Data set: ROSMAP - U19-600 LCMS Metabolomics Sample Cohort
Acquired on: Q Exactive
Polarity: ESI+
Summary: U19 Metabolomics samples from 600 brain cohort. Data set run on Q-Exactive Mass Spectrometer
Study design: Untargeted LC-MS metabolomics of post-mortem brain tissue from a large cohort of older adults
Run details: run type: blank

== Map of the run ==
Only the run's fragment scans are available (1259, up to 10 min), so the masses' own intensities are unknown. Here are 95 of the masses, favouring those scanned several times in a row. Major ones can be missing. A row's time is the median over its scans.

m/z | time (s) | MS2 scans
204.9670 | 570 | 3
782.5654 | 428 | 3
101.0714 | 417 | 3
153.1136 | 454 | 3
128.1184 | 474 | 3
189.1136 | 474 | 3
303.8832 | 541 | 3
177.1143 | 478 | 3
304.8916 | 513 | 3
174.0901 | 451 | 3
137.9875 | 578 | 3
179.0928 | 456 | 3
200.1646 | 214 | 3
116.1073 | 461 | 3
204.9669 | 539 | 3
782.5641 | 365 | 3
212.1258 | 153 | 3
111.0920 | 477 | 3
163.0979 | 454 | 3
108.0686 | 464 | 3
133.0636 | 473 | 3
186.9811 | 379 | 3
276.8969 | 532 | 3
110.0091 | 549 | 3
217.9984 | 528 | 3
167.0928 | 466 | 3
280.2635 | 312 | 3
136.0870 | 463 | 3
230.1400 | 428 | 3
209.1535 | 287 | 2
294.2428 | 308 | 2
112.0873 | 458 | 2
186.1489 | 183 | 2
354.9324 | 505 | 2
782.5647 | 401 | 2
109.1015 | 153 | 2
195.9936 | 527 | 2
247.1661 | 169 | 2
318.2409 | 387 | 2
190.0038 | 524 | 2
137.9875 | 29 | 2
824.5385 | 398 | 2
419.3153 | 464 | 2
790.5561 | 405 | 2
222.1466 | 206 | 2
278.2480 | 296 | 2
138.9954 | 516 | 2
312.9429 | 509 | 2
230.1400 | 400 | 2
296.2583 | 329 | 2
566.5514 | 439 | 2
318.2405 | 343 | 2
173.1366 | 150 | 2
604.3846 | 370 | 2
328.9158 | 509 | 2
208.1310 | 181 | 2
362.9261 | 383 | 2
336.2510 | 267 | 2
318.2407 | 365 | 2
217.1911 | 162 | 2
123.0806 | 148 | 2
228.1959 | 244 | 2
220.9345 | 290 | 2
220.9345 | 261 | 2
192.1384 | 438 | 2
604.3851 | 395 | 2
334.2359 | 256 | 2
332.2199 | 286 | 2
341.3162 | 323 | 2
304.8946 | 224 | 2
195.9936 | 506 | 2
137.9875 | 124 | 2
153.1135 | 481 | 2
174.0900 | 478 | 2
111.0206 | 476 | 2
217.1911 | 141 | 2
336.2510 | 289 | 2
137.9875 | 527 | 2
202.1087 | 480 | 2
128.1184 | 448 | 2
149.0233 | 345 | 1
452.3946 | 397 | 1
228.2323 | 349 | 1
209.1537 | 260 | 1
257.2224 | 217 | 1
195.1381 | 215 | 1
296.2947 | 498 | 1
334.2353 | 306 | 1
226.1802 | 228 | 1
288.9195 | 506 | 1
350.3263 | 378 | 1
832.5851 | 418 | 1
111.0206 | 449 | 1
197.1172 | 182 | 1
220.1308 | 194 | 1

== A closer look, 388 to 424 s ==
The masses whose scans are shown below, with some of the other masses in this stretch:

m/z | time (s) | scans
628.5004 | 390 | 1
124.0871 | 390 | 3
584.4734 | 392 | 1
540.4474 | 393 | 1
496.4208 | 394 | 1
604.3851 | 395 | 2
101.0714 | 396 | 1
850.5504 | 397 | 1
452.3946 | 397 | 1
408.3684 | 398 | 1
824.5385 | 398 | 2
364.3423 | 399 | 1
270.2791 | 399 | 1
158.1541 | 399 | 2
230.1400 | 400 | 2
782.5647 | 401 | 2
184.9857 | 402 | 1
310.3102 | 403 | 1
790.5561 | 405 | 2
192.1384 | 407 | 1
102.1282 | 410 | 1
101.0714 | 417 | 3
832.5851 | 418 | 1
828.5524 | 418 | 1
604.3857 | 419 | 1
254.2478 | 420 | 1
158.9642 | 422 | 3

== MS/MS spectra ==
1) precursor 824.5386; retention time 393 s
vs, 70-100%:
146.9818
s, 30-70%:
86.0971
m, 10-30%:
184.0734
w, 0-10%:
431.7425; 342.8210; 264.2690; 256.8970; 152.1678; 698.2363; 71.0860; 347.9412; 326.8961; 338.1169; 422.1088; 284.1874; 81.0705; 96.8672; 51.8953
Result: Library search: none. No confident formula.

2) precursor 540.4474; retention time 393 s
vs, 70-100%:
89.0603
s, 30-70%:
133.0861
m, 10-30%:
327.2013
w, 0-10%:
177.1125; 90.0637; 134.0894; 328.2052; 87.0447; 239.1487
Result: Tentatively CCCCCCCCCCCCCCOCCOCCOCCOCCOCCOCCOCCO or a related isomer (C28H58O8, [M+NH4]+).
Peak assignments:
  327.2013: C14H31O8+

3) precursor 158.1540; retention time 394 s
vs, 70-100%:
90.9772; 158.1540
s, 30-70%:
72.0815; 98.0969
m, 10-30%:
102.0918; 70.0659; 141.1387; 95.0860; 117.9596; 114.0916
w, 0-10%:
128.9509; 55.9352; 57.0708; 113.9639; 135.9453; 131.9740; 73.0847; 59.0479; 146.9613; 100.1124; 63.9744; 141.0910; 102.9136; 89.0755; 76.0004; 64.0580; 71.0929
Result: Likely formula C9H19NO ([M+H]+, ion C9H20NO+). This scan alone may not settle the call.
Peak assignments:
  158.1540: precursor
  114.0916: C6H12NO+
  102.0918: C5H12NO+
  100.1124: C6H14N+
  98.0969: C6H12N+
  95.0860: C7H11+
  72.0815: C4H10N+
  70.0659: C4H8N+
  57.0708: C4H9+
Ranked candidates for C9H19NO [M+H]+:
  N-(2-methylpropyl)pentanamide, CCCCC(=O)NCC(C)C 9%
  3-methyl-N-(2-methylpropyl)butanamide, CC(C)CNC(=O)CC(C)C 7%
  N,N-dibutylformamide, CCCCN(C=O)CCCC 3%
  none of these 81%

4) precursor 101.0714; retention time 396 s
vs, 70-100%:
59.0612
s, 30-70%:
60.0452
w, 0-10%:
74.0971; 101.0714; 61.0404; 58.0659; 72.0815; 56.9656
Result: Tentative composition C4H9N2O+.
Peak assignments:
  101.0714: precursor
  60.0452: C2H6NO+
  59.0612: C2H7N2+

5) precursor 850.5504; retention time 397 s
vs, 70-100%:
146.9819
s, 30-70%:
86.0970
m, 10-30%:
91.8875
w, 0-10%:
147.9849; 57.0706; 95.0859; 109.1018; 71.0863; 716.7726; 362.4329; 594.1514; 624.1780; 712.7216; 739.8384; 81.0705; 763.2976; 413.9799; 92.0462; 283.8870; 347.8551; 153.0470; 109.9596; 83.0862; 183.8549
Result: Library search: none. No confident formula.

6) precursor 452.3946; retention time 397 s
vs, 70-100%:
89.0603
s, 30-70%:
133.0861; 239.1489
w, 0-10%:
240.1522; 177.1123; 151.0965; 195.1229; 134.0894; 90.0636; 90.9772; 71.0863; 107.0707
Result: [M+NH4]+ of C24H50O6; probably CCCCCCCCCCCCCCOCCOCCOCCOCCOCCO or a near isomer.
Peak assignments:
  239.1489: C10H23O6+
  195.1229: C8H19O5+
  151.0965: C6H15O4+

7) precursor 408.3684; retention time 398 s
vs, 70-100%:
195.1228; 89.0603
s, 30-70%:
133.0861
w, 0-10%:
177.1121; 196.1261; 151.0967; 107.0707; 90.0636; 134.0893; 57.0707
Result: Tentatively 2-[2-[2-(2-tetradecoxyethoxy)ethoxy]ethoxy]ethanol, CCCCCCCCCCCCCCOCCOCCOCCOCCO or a related isomer (C22H46O5, [M+NH4]+).
Peak assignments:
  195.1228: C8H19O5+
  151.0967: C6H15O4+
  107.0707: C4H11O3+

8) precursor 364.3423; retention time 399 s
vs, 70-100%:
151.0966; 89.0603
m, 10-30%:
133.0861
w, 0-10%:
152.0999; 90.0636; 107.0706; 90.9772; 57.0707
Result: Tentatively 2-[2-(2-tetradecoxyethoxy)ethoxy]ethanol, CCCCCCCCCCCCCCOCCOCCOCCO or a related isomer (C20H42O4, [M+NH4]+).
Peak assignments:
  151.0966: C6H15O4+

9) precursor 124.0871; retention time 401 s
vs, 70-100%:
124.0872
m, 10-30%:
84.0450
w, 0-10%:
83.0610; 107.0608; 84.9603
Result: Composition C6H10N3+; not identified further.

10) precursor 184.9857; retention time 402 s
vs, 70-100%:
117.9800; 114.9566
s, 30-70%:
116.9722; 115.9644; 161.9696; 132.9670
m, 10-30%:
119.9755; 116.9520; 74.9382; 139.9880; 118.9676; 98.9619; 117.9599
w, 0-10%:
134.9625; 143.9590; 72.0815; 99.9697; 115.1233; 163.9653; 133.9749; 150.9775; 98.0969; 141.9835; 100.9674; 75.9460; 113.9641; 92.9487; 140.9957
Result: Reads as inorganic or metal-containing ion. This scan alone may not settle the call.

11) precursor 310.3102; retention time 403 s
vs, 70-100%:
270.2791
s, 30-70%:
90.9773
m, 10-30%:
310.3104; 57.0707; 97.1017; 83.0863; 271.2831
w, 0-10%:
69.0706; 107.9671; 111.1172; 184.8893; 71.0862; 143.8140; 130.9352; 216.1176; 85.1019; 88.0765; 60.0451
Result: Tentative composition C20H40NO+.
Peak assignments:
  310.3104: precursor
  270.2791: C17H36NO+
  111.1172: C8H15+
  97.1017: C7H13+
  88.0765: C4H10NO+
  85.1019: C6H13+
  83.0863: C6H11+
  71.0862: C5H11+
  69.0706: C5H9+
  60.0451: C2H6NO+
  57.0707: C4H9+

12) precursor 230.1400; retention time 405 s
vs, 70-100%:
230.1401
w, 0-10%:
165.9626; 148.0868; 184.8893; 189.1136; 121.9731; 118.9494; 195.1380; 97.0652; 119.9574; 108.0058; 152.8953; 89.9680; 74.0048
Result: Tentative composition C12H16N5+. This scan alone may not settle the call.

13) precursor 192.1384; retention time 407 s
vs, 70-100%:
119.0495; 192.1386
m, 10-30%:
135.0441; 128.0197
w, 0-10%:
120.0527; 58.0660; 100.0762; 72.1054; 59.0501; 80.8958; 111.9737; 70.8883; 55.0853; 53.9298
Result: Composition C12H18NO+; not identified further. This scan alone may not settle the call.
Peak assignments:
  192.1386: precursor
  119.0495: C8H7O+
  100.0762: C5H10NO+
  59.0501: C3H7O+
  58.0660: C3H8N+

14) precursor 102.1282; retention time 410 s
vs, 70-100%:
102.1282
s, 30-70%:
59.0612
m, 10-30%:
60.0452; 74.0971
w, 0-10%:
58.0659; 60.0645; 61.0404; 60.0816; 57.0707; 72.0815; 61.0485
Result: Composition C6H16N+; not identified further.

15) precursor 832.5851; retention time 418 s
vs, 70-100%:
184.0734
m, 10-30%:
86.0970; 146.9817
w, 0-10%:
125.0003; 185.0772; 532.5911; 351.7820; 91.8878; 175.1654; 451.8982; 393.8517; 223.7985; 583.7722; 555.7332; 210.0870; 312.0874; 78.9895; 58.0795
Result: A weak lead: PC 40:7, C48H82NO8P, [M+H]+. This scan alone may not settle the call.
Peak assignments:
  184.0734: C5H15NO4P+
  125.0003: C2H6O4P+
  86.0970: C5H12N+

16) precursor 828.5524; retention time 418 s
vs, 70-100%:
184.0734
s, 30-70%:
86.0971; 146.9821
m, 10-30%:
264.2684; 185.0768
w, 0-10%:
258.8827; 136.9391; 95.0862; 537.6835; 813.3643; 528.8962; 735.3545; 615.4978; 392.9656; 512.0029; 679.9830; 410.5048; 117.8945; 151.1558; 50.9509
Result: Probably PC 40:8;O, C48H80NO9P, as [M+H-H2O]+.
Peak assignments:
  264.2684: C18H34N+
  184.0734: C5H15NO4P+
  95.0862: C7H11+
  86.0971: C5H12N+

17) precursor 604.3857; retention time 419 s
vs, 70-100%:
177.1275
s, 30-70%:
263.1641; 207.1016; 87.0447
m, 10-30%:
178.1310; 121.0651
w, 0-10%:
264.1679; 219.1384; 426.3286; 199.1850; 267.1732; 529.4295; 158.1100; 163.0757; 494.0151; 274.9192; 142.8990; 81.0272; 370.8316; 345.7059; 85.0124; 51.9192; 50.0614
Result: Likely Cc1cc(CCC(=O)OCCOCCOCCOC(=O)CCc2cc(C)c(O)c(C(C)(C)C)c2)cc(C(C)(C)C)c1O (C34H50O8, [M+NH4]+). Likely class: Benzene and substituted derivatives.
Peak assignments:
  263.1641: C16H23O3+
  219.1384: C14H19O2+
  207.1016: C12H15O3+
  177.1275: C12H17O+
  163.0757: C10H11O2+
  121.0651: C8H9O+
  87.0447: C4H7O2+
Ranked candidates for C34H50O8 [M+NH4]+:
  Cc1cc(CCC(=O)OCCOCCOCCOC(=O)CCc2cc(C)c(O)c(C(C)(C)C)c2)cc(C(C)(C)C)c1O 83%
  none of these 17%

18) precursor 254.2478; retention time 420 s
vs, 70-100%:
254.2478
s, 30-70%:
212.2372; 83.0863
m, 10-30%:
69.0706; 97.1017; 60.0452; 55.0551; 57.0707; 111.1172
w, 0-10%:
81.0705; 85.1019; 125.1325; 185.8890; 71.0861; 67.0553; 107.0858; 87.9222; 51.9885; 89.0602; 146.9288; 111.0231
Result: Likely formula C16H31NO ([M+H]+, ion C16H32NO+).
Peak assignments:
  254.2478: precursor
  212.2372: C14H30N+
  125.1325: C9H17+
  111.1172: C8H15+
  107.0858: C8H11+
  97.1017: C7H13+
  85.1019: C6H13+
  83.0863: C6H11+
  81.0705: C6H9+
  71.0861: C5H11+
  69.0706: C5H9+
  67.0553: C5H7+
  60.0452: C2H6NO+
  57.0707: C4H9+
  55.0551: C4H7+

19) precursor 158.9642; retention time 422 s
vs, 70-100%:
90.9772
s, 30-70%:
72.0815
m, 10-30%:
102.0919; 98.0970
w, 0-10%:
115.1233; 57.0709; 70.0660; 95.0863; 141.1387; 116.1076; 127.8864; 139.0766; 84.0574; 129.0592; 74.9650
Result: Reads as salt cluster ion. This scan alone may not settle the call.

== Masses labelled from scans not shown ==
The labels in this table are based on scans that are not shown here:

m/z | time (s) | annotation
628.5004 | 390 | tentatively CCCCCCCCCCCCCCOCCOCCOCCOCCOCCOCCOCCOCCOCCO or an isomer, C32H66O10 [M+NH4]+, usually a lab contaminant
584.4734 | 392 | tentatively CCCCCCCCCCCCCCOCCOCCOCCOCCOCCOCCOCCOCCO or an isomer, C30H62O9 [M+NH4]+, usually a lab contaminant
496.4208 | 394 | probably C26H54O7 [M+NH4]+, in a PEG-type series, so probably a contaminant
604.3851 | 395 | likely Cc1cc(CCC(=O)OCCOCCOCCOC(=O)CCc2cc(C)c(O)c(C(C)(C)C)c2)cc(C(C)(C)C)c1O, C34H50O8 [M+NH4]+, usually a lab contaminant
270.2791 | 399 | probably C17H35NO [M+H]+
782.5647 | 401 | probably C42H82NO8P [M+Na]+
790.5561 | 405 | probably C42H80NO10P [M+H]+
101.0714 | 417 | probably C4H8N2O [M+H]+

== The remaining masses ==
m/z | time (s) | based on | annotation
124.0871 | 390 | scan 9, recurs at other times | probably C6H10N3+ (perhaps background, or a peak's tail)
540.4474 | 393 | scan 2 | tentatively CCCCCCCCCCCCCCOCCOCCOCCOCCOCCOCCOCCO or an isomer, C28H58O8 [M+NH4]+, usually a lab contaminant
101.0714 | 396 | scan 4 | tentatively C4H9N2O+
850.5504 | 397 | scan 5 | unknown
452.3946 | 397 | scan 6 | likely CCCCCCCCCCCCCCOCCOCCOCCOCCOCCO or an isomer, C24H50O6 [M+NH4]+, usually a lab contaminant
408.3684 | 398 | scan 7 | tentatively 2-[2-[2-(2-tetradecoxyethoxy)ethoxy]ethoxy]ethanol or an isomer, C22H46O5 [M+NH4]+, usually a lab contaminant
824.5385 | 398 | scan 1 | unknown
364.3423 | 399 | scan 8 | tentatively 2-[2-(2-tetradecoxyethoxy)ethoxy]ethanol or an isomer, C20H42O4 [M+NH4]+, usually a lab contaminant
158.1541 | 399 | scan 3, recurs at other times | probably C9H19NO [M+H]+ (perhaps background, or a peak's tail)
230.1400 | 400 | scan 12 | tentatively C12H16N5+
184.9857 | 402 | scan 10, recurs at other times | probably an inorganic or metal-containing ion (perhaps background, or a peak's tail)
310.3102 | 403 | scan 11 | tentatively C20H40NO+
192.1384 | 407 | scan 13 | probably C12H18NO+
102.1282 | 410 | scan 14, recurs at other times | probably C6H16N+ (perhaps background, or a peak's tail)
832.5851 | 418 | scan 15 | tentatively PC 40:7, C48H82NO8P [M+H]+
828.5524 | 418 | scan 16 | likely PC 40:8;O, C48H80NO9P [M+H-H2O]+
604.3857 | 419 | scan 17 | likely Cc1cc(CCC(=O)OCCOCCOCCOC(=O)CCc2cc(C)c(O)c(C(C)(C)C)c2)cc(C(C)(C)C)c1O, C34H50O8 [M+NH4]+, usually a lab contaminant
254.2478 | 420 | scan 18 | probably C16H31NO [M+H]+
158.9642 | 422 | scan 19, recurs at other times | probably a salt cluster ion (perhaps background, or a peak's tail)